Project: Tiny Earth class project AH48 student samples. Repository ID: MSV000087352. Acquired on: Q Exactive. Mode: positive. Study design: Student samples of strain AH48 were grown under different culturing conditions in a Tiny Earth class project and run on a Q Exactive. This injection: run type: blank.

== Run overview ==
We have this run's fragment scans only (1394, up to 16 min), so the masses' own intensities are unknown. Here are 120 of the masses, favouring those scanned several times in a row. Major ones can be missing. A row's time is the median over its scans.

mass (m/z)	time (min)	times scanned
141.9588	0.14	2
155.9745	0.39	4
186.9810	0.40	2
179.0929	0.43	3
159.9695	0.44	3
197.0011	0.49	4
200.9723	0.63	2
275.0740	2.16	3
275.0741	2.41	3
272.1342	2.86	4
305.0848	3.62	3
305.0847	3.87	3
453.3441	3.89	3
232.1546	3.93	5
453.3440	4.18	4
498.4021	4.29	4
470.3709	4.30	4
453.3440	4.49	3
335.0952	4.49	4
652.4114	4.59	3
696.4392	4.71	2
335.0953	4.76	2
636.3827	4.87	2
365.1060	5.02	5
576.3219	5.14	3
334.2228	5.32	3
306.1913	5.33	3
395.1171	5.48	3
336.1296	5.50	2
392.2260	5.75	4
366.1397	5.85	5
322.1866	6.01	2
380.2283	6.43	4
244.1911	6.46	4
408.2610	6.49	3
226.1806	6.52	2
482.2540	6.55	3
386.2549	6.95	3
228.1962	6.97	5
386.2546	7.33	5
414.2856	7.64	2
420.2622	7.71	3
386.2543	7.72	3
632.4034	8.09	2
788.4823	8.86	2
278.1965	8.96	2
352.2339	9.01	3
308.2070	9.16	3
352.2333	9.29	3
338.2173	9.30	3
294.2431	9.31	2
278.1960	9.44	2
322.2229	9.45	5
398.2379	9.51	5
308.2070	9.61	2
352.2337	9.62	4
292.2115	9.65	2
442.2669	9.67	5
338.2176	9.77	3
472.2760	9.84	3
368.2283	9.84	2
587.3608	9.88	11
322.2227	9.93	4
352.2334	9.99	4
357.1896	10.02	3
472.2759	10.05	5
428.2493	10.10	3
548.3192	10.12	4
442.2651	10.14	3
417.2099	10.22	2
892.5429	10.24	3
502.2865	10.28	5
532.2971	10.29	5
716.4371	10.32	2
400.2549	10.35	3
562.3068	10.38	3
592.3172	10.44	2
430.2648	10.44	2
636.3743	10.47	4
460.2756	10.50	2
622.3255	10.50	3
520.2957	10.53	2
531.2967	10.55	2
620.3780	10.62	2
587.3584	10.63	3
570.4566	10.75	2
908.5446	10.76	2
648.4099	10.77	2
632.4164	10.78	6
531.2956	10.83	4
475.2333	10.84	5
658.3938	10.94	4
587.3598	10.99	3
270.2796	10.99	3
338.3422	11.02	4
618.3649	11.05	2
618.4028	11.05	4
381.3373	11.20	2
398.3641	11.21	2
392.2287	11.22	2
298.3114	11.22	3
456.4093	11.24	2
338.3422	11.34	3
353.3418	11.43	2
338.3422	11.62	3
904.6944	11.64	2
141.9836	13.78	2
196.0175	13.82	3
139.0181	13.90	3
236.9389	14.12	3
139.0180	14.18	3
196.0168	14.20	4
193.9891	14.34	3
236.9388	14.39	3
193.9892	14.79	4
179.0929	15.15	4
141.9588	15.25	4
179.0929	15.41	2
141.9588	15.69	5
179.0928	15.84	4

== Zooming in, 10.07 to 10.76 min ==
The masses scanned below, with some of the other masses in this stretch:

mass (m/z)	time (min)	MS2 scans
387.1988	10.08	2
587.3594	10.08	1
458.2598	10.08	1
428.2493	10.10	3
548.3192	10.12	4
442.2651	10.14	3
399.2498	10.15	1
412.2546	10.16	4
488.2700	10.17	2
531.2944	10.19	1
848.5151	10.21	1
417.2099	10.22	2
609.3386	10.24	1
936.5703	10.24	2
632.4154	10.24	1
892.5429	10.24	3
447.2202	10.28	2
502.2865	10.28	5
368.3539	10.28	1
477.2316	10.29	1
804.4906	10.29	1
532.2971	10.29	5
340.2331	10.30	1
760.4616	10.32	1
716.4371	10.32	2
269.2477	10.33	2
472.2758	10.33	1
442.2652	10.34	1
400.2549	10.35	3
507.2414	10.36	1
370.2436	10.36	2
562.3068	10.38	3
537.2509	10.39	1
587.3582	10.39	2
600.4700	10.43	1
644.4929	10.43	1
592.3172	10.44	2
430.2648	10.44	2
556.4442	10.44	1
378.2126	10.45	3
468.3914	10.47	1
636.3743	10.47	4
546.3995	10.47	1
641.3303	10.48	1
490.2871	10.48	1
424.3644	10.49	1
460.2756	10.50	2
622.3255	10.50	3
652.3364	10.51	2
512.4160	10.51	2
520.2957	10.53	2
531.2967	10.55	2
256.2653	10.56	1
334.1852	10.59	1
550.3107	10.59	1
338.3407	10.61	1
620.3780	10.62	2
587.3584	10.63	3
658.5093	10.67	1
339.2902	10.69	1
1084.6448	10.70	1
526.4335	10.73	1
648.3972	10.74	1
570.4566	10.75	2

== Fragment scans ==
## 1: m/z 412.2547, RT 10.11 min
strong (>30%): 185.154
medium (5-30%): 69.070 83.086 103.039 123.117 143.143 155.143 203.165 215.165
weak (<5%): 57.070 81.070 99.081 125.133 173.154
Ion C18H38NO9+, likely [M+NH4]+ of C18H34O9; structure open. This scan alone may not settle the call. Estimated probability 0.89.
Peak assignments:
57.070 = C4H9+
69.070 = C5H9+
83.086 = C6H11+
103.039 = C4H7O3+
123.117 = C9H15+
125.133 = C9H17+
143.143 = C9H19O+
155.143 = C10H19O+
185.154 = C11H21O2+
203.165 = C11H23O3+
215.165 = C12H23O3+

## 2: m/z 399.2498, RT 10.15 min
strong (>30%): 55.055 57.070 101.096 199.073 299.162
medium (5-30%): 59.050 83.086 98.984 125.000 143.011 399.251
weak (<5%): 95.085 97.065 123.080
Tri(butoxyethyl)phosphate, CCCCOCCOP(=O)(OCCOCCCC)OCCOCCCC; C18H39O7P, [M+H]+. No standard was run. Estimated probability 0.97. Likely class: Organic phosphoric acids and derivatives.
Possible structures for C18H39O7P [M+H]+ (probability):
Tri(butoxyethyl)phosphate, CCCCOCCOP(=O)(OCCOCCCC)OCCOCCCC (97%)
none of these (3%)
Peak assignments:
55.055 = C4H7+
57.070 = C4H9+ (piece *CCCC)
59.050 = C3H7O+
83.086 = C6H11+
98.984 = H4O4P+
101.096 = C6H13O+ (piece *CCOCCCC)
125.000 = C2H6O4P+
143.011 = C2H8O5P+
199.073 = C6H16O5P+
299.162 = C12H28O6P+ (piece *OP(=O)(OCCOCCCC)OCCOCCCC)
399.251 = C18H40O7P+ precursor

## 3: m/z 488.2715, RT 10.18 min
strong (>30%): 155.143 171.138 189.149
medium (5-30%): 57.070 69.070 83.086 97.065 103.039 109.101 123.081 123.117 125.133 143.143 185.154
Candidate ion formulas, none certain: C20H42NO12+, score 0.32. Fragments with one fitting formula: 125.133 C9H17+, 109.101 C8H13+, 103.039 C4H7O3+, 83.086 C6H11+, 69.070 C5H9+, 57.070 C4H9+.

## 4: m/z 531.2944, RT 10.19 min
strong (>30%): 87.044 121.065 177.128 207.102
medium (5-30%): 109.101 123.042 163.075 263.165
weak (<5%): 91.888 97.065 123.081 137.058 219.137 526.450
[M+H]+ of C30H42O8, probably Cc1cc(CCC(=O)OCCOCCOCCOC(=O)CCc2cc(C)c(O)c(C(C)(C)C)c2)ccc1O. Estimated probability 0.71. Likely class: Benzene and substituted derivatives.
Possible structures for C30H42O8 [M+H]+ (probability):
Cc1cc(CCC(=O)OCCOCCOCCOC(=O)CCc2cc(C)c(O)c(C(C)(C)C)c2)ccc1O (71%)
none of these (29%)
Peak assignments:
87.044 = C4H7O2+
97.065 = C6H9O+
109.101 = C8H13+
121.065 = C8H9O+ (piece *Cc1ccc(O)c(C)c1)
163.075 = C10H11O2+ (piece *C(=O)CCc1ccc(O)c(C)c1)
177.128 = C12H17O+ (piece *Cc1cc(C)c(O)c(C(C)(C)C)c1)
207.102 = C12H15O3+ (piece *CCOC(=O)CCc1ccc(O)c(C)c1)
263.165 = C16H23O3+ (piece *CCOC(=O)CCc1cc(C)c(O)c(C(C)(C)C)c1)

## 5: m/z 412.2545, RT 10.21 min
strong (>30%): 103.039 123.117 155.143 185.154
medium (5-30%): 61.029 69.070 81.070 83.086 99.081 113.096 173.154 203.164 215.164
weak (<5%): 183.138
Ion C18H38NO9+, likely [M+NH4]+ of C18H34O9; structure open. Estimated probability 0.96.
Peak assignments:
61.029 = C2H5O2+
69.070 = C5H9+
81.070 = C6H9+
83.086 = C6H11+
99.081 = C6H11O+
103.039 = C4H7O3+
113.096 = C7H13O+
123.117 = C9H15+
155.143 = C10H19O+
173.154 = C10H21O2+
183.138 = C11H19O2+
185.154 = C11H21O2+
203.164 = C11H23O3+
215.164 = C12H23O3+

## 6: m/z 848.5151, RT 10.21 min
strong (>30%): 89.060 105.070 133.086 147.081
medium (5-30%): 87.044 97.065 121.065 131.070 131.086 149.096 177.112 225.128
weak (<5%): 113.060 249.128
Ion C46H74NO13+, likely [M+NH4]+ of C46H70O13; structure open. Estimated probability 0.70.
Possible structures for C46H70O13 [M+NH4]+ (probability):
CC(OCCOCCOCCOCCOCCOCCOCCOCCOCCOCCOCCOCCOc1ccc(C(C)c2ccccc2)cc1)c1ccccc1 (in silico) (11%)
none of these (89%)
Peak assignments:
87.044 = C4H7O2+
97.065 = C6H9O+
105.070 = C8H9+
113.060 = C6H9O2+
121.065 = C8H9O+
131.070 = C6H11O3+
131.086 = C10H11+
147.081 = C10H11O+
149.096 = C10H13O+
225.128 = C16H17O+
249.128 = C18H17O+

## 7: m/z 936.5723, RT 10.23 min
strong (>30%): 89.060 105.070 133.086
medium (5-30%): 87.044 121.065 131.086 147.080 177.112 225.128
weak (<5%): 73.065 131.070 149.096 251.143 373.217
Best ion formula, uncertain: C50H82NO15+. Estimated probability 0.53.
Peak assignments:
87.044 = C4H7O2+
89.060 = C4H9O2+
105.070 = C8H9+
121.065 = C8H9O+
131.070 = C6H11O3+
131.086 = C10H11+
133.086 = C6H13O3+
147.080 = C10H11O+
177.112 = C8H17O4+
225.128 = C16H17O+

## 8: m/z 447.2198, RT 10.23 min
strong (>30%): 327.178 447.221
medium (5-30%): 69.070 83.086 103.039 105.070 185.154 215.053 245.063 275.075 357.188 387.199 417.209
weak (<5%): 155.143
Ion C19H36NaO10+, likely [M+Na]+ of C19H36O10; structure open. Another ion of the same compound would help confirm this. Estimated probability 0.80.
Peak assignments:
69.070 = C5H9+
83.086 = C6H11+
103.039 = C4H7O3+
105.070 = C8H9+
155.143 = C10H19O+
185.154 = C11H21O2+
215.053 = C7H12NaO6+
245.063 = C8H14NaO7+
275.075 = C9H16NaO8+
387.199 = C17H32NaO8+ loss of C2H4O2
417.209 = C18H34NaO9+ loss of CH2O
447.221 = C19H36NaO10+ precursor

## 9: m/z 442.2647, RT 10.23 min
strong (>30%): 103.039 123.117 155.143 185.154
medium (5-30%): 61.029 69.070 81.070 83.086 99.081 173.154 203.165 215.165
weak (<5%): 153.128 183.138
Ion C19H40NO10+, likely [M+NH4]+ of C19H36O10; structure open. Estimated probability 0.86.
Peak assignments:
61.029 = C2H5O2+
69.070 = C5H9+
81.070 = C6H9+
83.086 = C6H11+
99.081 = C6H11O+
103.039 = C4H7O3+
123.117 = C9H15+
153.128 = C10H17O+
155.143 = C10H19O+
173.154 = C10H21O2+
183.138 = C11H19O2+
185.154 = C11H21O2+
203.165 = C11H23O3+
215.165 = C12H23O3+

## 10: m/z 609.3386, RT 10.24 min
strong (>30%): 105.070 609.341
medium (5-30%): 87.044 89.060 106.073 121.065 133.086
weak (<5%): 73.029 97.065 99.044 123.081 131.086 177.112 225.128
[M+Na]+ of C34H50O8, probably Cc1cc(CCC(=O)OCCOCCOCCOC(=O)CCc2cc(C)c(O)c(C(C)(C)C)c2)cc(C(C)(C)C)c1O. Estimated probability 0.79. Likely class: Benzene and substituted derivatives. Another ion of the same compound would help confirm this.
Peak assignments:
73.029 = C3H5O2+
87.044 = C4H7O2+
97.065 = C6H9O+
105.070 = C8H9+
121.065 = C8H9O+
131.086 = C10H11+
609.341 = C34H50NaO8+ precursor

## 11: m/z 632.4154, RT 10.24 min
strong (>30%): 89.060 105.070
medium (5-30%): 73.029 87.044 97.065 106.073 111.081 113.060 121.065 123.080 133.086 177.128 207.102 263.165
Candidate ion formulas, none certain: C36H58NO8+, score 0.15. Fragments with one fitting formula: 105.070 C8H9+, 89.060 C4H9O2+, 87.044 C4H7O2+, 73.029 C3H5O2+. Often a marker: 89.060 (polyethylene glycol unit); isomers are possible.

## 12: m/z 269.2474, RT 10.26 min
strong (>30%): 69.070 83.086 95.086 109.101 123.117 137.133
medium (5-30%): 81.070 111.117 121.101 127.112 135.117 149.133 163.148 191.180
Ion C17H33O2+, likely [M+H]+ of C17H32O2; structure open. Estimated probability 0.86.
Possible structures for C17H32O2 [M+H]+ (probability):
CC(O)CC1C(C)(O)CCC2C(C)(C)CCCC21C (16%)
none of these (84%)
Peak assignments:
69.070 = C5H9+
81.070 = C6H9+
83.086 = C6H11+
95.086 = C7H11+
109.101 = C8H13+
111.117 = C8H15+
121.101 = C9H13+
123.117 = C9H15+
127.112 = C8H15O+
135.117 = C10H15+
137.133 = C10H17+
191.180 = C14H23+

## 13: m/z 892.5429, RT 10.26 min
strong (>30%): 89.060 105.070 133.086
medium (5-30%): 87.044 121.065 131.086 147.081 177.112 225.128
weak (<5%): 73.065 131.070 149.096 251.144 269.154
Ion C48H78NO14+, likely [M+NH4]+ of C48H74O14; structure open. Estimated probability 0.95. Likely class: Benzene and substituted derivatives.
Peak assignments:
87.044 = C4H7O2+
105.070 = C8H9+
121.065 = C8H9O+
131.086 = C10H11+
147.081 = C10H11O+
225.128 = C16H17O+

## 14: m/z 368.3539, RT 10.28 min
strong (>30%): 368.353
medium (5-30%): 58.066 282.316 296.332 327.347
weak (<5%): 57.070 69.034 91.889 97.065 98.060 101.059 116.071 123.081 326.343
Ion formula C23H46NO2+; adduct and structure open. Estimated probability 0.98.
Peak assignments:
57.070 = C4H9+
58.066 = C3H8N+
69.034 = C4H5O+
97.065 = C6H9O+
98.060 = C5H8NO+
101.059 = C5H9O2+
116.071 = C5H10NO2+
123.081 = C8H11O+
282.316 = C19H40N+ loss of C4H6O2
296.332 = C20H42N+ loss of C3H4O2
326.343 = C21H44NO+ loss of C2H2O
368.353 = C23H46NO2+ precursor

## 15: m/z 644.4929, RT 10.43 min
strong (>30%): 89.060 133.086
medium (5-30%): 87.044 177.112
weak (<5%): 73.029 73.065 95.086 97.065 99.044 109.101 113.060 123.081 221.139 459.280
Ion C32H70NO11+, likely [M+NH4]+ of C32H66O11; structure open. Estimated probability 0.87. Likely class: Organooxygen compounds.
Possible structures for C32H66O11 [M+NH4]+ (probability):
CCCCCCCCCCCCOCCOCCOCCOCCOCCOCCOCCOCCOCCOCCO (37%)
CC(C)CC(C)CC(CC(C)C)OCCOCCOCCOCCOCCOCCOCCOCCOCCOCCO (6%)
CCCCCCCCCCC(C)OCCOCCOCCOCCOCCOCCOCCOCCOCCOCCO (in silico) (4%)
none of these (53%)
Peak assignments:
87.044 = C4H7O2+
89.060 = C4H9O2+
97.065 = C6H9O+
123.081 = C8H11O+
133.086 = C6H13O3+
177.112 = C8H17O4+
459.280 = C20H43O11+

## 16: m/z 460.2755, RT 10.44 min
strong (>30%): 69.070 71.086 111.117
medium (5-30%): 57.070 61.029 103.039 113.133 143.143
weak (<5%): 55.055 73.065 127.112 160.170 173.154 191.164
Candidate ion formulas, none certain: C23H42NO6S+, score 0.09. Fragments with one fitting formula: 113.133 C8H17+, 111.117 C8H15+, 103.039 C4H7O3+, 71.086 C5H11+, 69.070 C5H9+, 61.029 C2H5O2+, 57.070 C4H9+.

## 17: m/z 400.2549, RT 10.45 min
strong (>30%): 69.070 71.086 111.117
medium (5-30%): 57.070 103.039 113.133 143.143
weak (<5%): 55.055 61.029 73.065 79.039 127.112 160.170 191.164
Candidate ion formulas, none certain: C17H38NO9+, score 0.32; C21H38NO4S+, score 0.08. Fragments with one fitting formula: 113.133 C8H17+, 111.117 C8H15+, 103.039 C4H7O3+, 71.086 C5H11+, 69.070 C5H9+, 57.070 C4H9+.

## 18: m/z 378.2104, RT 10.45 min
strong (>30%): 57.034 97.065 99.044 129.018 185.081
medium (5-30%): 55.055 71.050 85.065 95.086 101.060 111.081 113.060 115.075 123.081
Best ion formula, uncertain: C17H32NO8+. Estimated probability 0.65.
Peak assignments:
55.055 = C4H7+
57.034 = C3H5O+
71.050 = C4H7O+
85.065 = C5H9O+
95.086 = C7H11+
97.065 = C6H9O+
99.044 = C5H7O2+
101.060 = C5H9O2+
111.081 = C7H11O+
113.060 = C6H9O2+
115.075 = C6H11O2+
123.081 = C8H11O+
129.018 = C5H5O4+
185.081 = C9H13O4+

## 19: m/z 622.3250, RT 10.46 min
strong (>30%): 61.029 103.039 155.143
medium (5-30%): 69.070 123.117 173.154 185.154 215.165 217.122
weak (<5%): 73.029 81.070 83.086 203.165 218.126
Candidate ion formulas, none certain: C32H48NO11+, score 0.19. Fragments with one fitting formula: 123.117 C9H15+, 103.039 C4H7O3+, 69.070 C5H9+, 61.029 C2H5O2+.

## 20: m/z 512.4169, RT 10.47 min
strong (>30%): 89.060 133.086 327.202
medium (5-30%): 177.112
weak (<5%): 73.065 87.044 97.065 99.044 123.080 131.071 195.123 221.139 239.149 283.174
Ion C26H58NO8+, likely [M+NH4]+ of C26H54O8; structure open. Estimated probability 0.96. Likely class: Organooxygen compounds.
Peak assignments:
89.060 = C4H9O2+
133.086 = C6H13O3+
177.112 = C8H17O4+
327.202 = C14H31O8+

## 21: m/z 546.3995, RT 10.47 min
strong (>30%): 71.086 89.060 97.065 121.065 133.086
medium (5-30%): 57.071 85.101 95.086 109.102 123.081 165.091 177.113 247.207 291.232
Ion formula C29H56NO8+; adduct and structure open. Estimated probability 1.00. Likely class: Phenol ethers.
Peak assignments:
57.071 = C4H9+
71.086 = C5H11+
85.101 = C6H13+
95.086 = C7H11+
97.065 = C6H9O+
109.102 = C8H13+
121.065 = C8H9O+
123.081 = C8H11O+
165.091 = C10H13O2+
247.207 = C17H27O+
291.232 = C19H31O2+

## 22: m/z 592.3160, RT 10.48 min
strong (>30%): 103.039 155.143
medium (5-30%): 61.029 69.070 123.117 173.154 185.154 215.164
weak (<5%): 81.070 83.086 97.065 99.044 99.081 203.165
Best ion formula, uncertain: C24H50NO15+. Estimated probability 0.66.
Peak assignments:
61.029 = C2H5O2+
69.070 = C5H9+
83.086 = C6H11+
99.081 = C6H11O+
103.039 = C4H7O3+
123.117 = C9H15+
155.143 = C10H19O+
173.154 = C10H21O2+
185.154 = C11H21O2+
203.165 = C11H23O3+
215.164 = C12H23O3+

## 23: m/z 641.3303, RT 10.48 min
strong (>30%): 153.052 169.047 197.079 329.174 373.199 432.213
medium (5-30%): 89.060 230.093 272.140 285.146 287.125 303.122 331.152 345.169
Fragments with one fitting formula: 89.060 C4H9O2+. Often a marker: 89.060 (polyethylene glycol unit); isomers are possible.

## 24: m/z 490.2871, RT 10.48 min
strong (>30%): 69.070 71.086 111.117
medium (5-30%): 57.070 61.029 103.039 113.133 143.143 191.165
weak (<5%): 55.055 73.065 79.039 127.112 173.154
Fragments with one fitting formula: 113.133 C8H17+, 111.117 C8H15+, 103.039 C4H7O3+, 71.086 C5H11+, 69.070 C5H9+, 61.029 C2H5O2+, 57.070 C4H9+.

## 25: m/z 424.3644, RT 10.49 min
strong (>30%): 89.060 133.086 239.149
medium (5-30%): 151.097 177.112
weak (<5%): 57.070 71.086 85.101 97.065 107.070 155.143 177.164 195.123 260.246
Likely Laureth-5, CCCCCCCCCCCCOCCOCCOCCOCCOCCO or a close isomer (C22H46O6, [M+NH4]+). Estimated probability 0.77. Likely class: Organooxygen compounds.
Possible structures for C22H46O6 [M+NH4]+ (probability):
Laureth-5, CCCCCCCCCCCCOCCOCCOCCOCCOCCO (48%)
CCCCCCCCCCC(C)OCCOCCOCCOCCOCCO (17%)
CCCCCCCCCC(CC)OCCOCCOCCOCCOCCO (9%)
CCCCCCCC(CCCC)OCCOCCOCCOCCOCCO (4%)
none of these (22%)
Peak assignments:
151.097 = C6H15O4+
195.123 = C8H19O5+
239.149 = C10H23O6+

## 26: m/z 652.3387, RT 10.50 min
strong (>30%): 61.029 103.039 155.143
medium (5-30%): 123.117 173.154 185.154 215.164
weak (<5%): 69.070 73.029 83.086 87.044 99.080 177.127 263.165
Fragments with one fitting formula: 123.117 C9H15+, 103.039 C4H7O3+, 61.029 C2H5O2+.

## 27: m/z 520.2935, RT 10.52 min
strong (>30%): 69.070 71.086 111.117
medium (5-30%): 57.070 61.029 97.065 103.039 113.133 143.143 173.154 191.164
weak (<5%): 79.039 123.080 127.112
Candidate ion formulas, none certain: C25H46NO8S+, score 0.13; C28H42NO8+, score 0.10. Fragments with one fitting formula: 113.133 C8H17+, 111.117 C8H15+, 103.039 C4H7O3+, 71.086 C5H11+, 69.070 C5H9+, 61.029 C2H5O2+, 57.070 C4H9+.

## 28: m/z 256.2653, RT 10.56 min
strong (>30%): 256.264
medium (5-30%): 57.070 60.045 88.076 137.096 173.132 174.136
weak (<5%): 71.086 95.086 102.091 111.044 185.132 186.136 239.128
Best ion formula, uncertain: C16H34NO+. The call may need more than this one scan.

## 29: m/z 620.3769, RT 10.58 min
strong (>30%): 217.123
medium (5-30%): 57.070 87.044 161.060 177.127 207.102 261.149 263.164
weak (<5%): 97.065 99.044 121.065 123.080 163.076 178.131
Ion C34H54NO9+, likely [M+NH4]+ of C34H50O9; structure open. Estimated probability 0.80.
Possible structures for C34H50O9 [M+NH4]+ (probability):
Cc1cc(CCC(=O)OCCOCCOCCOC(=O)CC(O)c2cc(C)c(O)c(C(C)(C)C)c2)cc(C(C)(C)C)c1O (in silico) (11%)
Cc1cc(CCC(=O)OCCOCCOCCOC(=O)CCc2cc(CO)c(O)c(C(C)(C)C)c2)cc(C(C)(C)C)c1O (in silico) (7%)
none of these (82%)
Peak assignments:
57.070 = C4H9+
87.044 = C4H7O2+
161.060 = C10H9O2+
177.127 = C12H17O+
207.102 = C12H15O3+
217.123 = C14H17O2+
261.149 = C16H21O3+
263.164 = C16H23O3+

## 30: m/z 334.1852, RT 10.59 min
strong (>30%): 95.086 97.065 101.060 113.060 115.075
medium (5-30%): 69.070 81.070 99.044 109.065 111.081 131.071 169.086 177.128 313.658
Ion C15H28NO7+, likely [M+NH4]+ of C15H24O7; structure open. Estimated probability 0.90.
Peak assignments:
69.070 = C5H9+
81.070 = C6H9+
95.086 = C7H11+
97.065 = C6H9O+
99.044 = C5H7O2+
101.060 = C5H9O2+
109.065 = C7H9O+
111.081 = C7H11O+
113.060 = C6H9O2+
115.075 = C6H11O2+
131.071 = C6H11O3+
169.086 = C9H13O3+
177.128 = C12H17O+

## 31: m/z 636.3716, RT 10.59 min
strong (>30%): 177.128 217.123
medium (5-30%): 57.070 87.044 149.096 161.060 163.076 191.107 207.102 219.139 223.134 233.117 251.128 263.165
Best ion formula, uncertain: C34H54NO10+. Estimated probability 0.68.
Peak assignments:
57.070 = C4H9+
87.044 = C4H7O2+
149.096 = C10H13O+
161.060 = C10H9O2+
163.076 = C10H11O2+
177.128 = C12H17O+
191.107 = C12H15O2+
207.102 = C12H15O3+
217.123 = C14H17O2+
219.139 = C14H19O2+
223.134 = C13H19O3+
233.117 = C14H17O3+
251.128 = C14H19O4+
263.165 = C16H23O3+

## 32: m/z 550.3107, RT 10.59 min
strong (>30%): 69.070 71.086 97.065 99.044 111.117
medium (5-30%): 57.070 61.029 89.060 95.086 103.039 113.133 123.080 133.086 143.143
Fragments with one fitting formula: 113.133 C8H17+, 111.117 C8H15+, 103.039 C4H7O3+, 95.086 C7H11+, 89.060 C4H9O2+, 71.086 C5H11+, 69.070 C5H9+, 61.029 C2H5O2+, 57.070 C4H9+. Often a marker: 89.060 (polyethylene glycol unit); isomers are possible.

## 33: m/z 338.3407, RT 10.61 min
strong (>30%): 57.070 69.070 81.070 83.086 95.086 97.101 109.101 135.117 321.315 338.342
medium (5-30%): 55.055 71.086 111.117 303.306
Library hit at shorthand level: FA 22:1 amide | C22H43NO | [M+H]+. (fatty acid amide).
Peak assignments:
55.055 = C4H7+
57.070 = C4H9+
69.070 = C5H9+
71.086 = C5H11+
81.070 = C6H9+
83.086 = C6H11+
95.086 = C7H11+
97.101 = C7H13+
109.101 = C8H13+
111.117 = C8H15+
135.117 = C10H15+
303.306 = C22H39+ loss of H2O + NH3
321.315 = C22H41O+ loss of NH3
338.342 = C22H44NO+ precursor

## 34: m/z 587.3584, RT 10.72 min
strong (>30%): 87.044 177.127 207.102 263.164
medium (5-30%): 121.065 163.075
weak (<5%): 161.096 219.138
Level 2: C34H50O8 | [M+H]+ | c1(C)cc(CCC(=O)OCCOCCOCCOC(=O)CCc2cc(C)c(O)c(C(C)(C)C)c2)cc(C(C)(C)C)c1O.
Peak assignments:
87.044 = C4H7O2+
121.065 = C8H9O+
163.075 = C10H11O2+
177.127 = C12H17O+ (piece *Cc1cc(C)c(O)c(C(C)(C)C)c1)
207.102 = C12H15O3+
219.138 = C14H19O2+ (piece *C(=O)CCc1cc(C)c(O)c(C(C)(C)C)c1)
263.164 = C16H23O3+ (piece *CCOC(=O)CCc1cc(C)c(O)c(C(C)(C)C)c1)

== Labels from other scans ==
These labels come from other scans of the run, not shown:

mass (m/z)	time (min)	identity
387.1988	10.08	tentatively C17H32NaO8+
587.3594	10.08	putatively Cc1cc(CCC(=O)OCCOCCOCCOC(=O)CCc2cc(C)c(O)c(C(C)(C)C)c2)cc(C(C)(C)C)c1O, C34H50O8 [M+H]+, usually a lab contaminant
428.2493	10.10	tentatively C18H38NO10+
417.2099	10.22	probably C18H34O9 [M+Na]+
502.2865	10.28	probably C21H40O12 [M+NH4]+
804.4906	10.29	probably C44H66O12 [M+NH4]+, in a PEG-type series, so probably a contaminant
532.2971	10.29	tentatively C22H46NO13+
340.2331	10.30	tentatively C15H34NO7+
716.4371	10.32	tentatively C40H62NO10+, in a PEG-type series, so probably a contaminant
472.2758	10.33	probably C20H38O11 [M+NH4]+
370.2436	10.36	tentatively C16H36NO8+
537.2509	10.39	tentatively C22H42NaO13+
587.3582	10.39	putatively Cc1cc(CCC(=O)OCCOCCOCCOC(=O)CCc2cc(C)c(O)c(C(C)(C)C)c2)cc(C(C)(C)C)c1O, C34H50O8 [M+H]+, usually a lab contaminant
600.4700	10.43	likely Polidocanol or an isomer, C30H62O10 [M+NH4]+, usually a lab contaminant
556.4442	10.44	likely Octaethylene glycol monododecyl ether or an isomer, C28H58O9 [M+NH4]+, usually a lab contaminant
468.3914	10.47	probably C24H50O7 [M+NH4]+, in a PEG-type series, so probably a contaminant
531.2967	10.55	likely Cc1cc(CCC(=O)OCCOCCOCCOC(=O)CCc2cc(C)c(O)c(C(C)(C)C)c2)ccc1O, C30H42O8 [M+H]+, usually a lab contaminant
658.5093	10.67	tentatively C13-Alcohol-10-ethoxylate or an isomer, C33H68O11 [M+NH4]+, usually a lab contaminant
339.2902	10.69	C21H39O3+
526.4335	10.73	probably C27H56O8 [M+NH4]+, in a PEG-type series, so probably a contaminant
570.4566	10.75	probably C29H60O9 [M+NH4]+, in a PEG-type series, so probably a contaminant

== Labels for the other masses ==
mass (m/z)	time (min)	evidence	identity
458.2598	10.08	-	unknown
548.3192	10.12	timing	probably [M+NH4]+ of the molecule that gives 531.2944 (C30H42O8), usually a lab contaminant
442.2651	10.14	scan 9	probably C19H36O10 [M+NH4]+
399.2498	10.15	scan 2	Tri(butoxyethyl)phosphate, C18H39O7P [M+H]+, usually a lab contaminant
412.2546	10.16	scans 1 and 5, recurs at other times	probably C18H34O9 [M+NH4]+ (perhaps background, or a peak's tail)
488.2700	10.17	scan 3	unknown
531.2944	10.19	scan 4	likely Cc1cc(CCC(=O)OCCOCCOCCOC(=O)CCc2cc(C)c(O)c(C(C)(C)C)c2)ccc1O, C30H42O8 [M+H]+, usually a lab contaminant
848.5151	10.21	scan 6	probably C46H70O13 [M+NH4]+, in a PEG-type series, so probably a contaminant
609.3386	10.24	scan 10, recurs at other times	likely Cc1cc(CCC(=O)OCCOCCOCCOC(=O)CCc2cc(C)c(O)c(C(C)(C)C)c2)cc(C(C)(C)C)c1O, C34H50O8 [M+Na]+, usually a lab contaminant (perhaps background, or a peak's tail)
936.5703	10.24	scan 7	tentatively C50H82NO15+, in a PEG-type series, so probably a contaminant
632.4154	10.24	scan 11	unknown
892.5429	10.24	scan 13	probably C48H74O14 [M+NH4]+, in a PEG-type series, so probably a contaminant
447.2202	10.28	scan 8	probably C19H36O10 [M+Na]+
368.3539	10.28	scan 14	C23H46NO2+
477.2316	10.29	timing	probably [M+Na]+ of the molecule that gives 472.2758 (C20H38O11)
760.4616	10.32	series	probably an ethoxylated polymer, in a series with steps of C2H4O
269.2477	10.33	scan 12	probably C17H32O2 [M+H]+
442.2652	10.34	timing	probably [M+NH4]+ of the molecule that gives 447.2202 (C19H36O10)
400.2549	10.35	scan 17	unknown
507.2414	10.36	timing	probably [M+Na]+ of the molecule that gives 502.2865 (C21H40O12)
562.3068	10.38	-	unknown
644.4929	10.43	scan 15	probably C32H66O11 [M+NH4]+, in a PEG-type series, so probably a contaminant
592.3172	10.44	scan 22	tentatively C24H50NO15+
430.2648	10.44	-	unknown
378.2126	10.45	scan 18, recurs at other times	tentatively C17H32NO8+ (perhaps background, or a peak's tail)
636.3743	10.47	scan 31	tentatively C34H54NO10+
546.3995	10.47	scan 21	C29H56NO8+
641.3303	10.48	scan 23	unknown
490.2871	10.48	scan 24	unknown
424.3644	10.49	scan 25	likely Laureth-5 or an isomer, C22H46O6 [M+NH4]+, usually a lab contaminant
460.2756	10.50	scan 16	unknown
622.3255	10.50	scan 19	unknown
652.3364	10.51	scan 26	unknown
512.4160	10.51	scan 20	probably C26H54O8 [M+NH4]+, in a PEG-type series, so probably a contaminant
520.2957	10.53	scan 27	unknown
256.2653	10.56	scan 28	tentatively C16H34NO+
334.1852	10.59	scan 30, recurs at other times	probably C15H24O7 [M+NH4]+ (perhaps background, or a peak's tail)
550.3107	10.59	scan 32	unknown
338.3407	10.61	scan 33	putatively FA 22:1 amide, C22H43NO [M+H]+, usually a lab contaminant
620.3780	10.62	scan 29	probably C34H50O9 [M+NH4]+
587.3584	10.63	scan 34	putatively Cc1cc(CCC(=O)OCCOCCOCCOC(=O)CCc2cc(C)c(O)c(C(C)(C)C)c2)cc(C(C)(C)C)c1O, C34H50O8 [M+H]+, usually a lab contaminant
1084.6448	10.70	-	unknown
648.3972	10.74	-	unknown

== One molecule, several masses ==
- At 10.19 min, 2 masses probably come from one molecule, likely Cc1cc(CCC(=O)OCCOCCOCCOC(=O)CCc2cc(C)c(O)c(C(C)(C)C)c2)ccc1O (C30H42O8), usually a lab contaminant: 531.2944 [M+H]+ and 548.3192 [M+NH4]+.
- At 10.28 min, 2 masses probably come from one molecule, C19H36O10: 447.2202 [M+Na]+ and 442.2652 [M+NH4]+.
- At 10.28 min, 2 masses probably come from one molecule, C21H40O12: 502.2865 [M+NH4]+ and 507.2414 [M+Na]+.
- At 10.33 min, 2 masses probably come from one molecule, C20H38O11: 472.2758 [M+NH4]+ and 477.2316 [M+Na]+.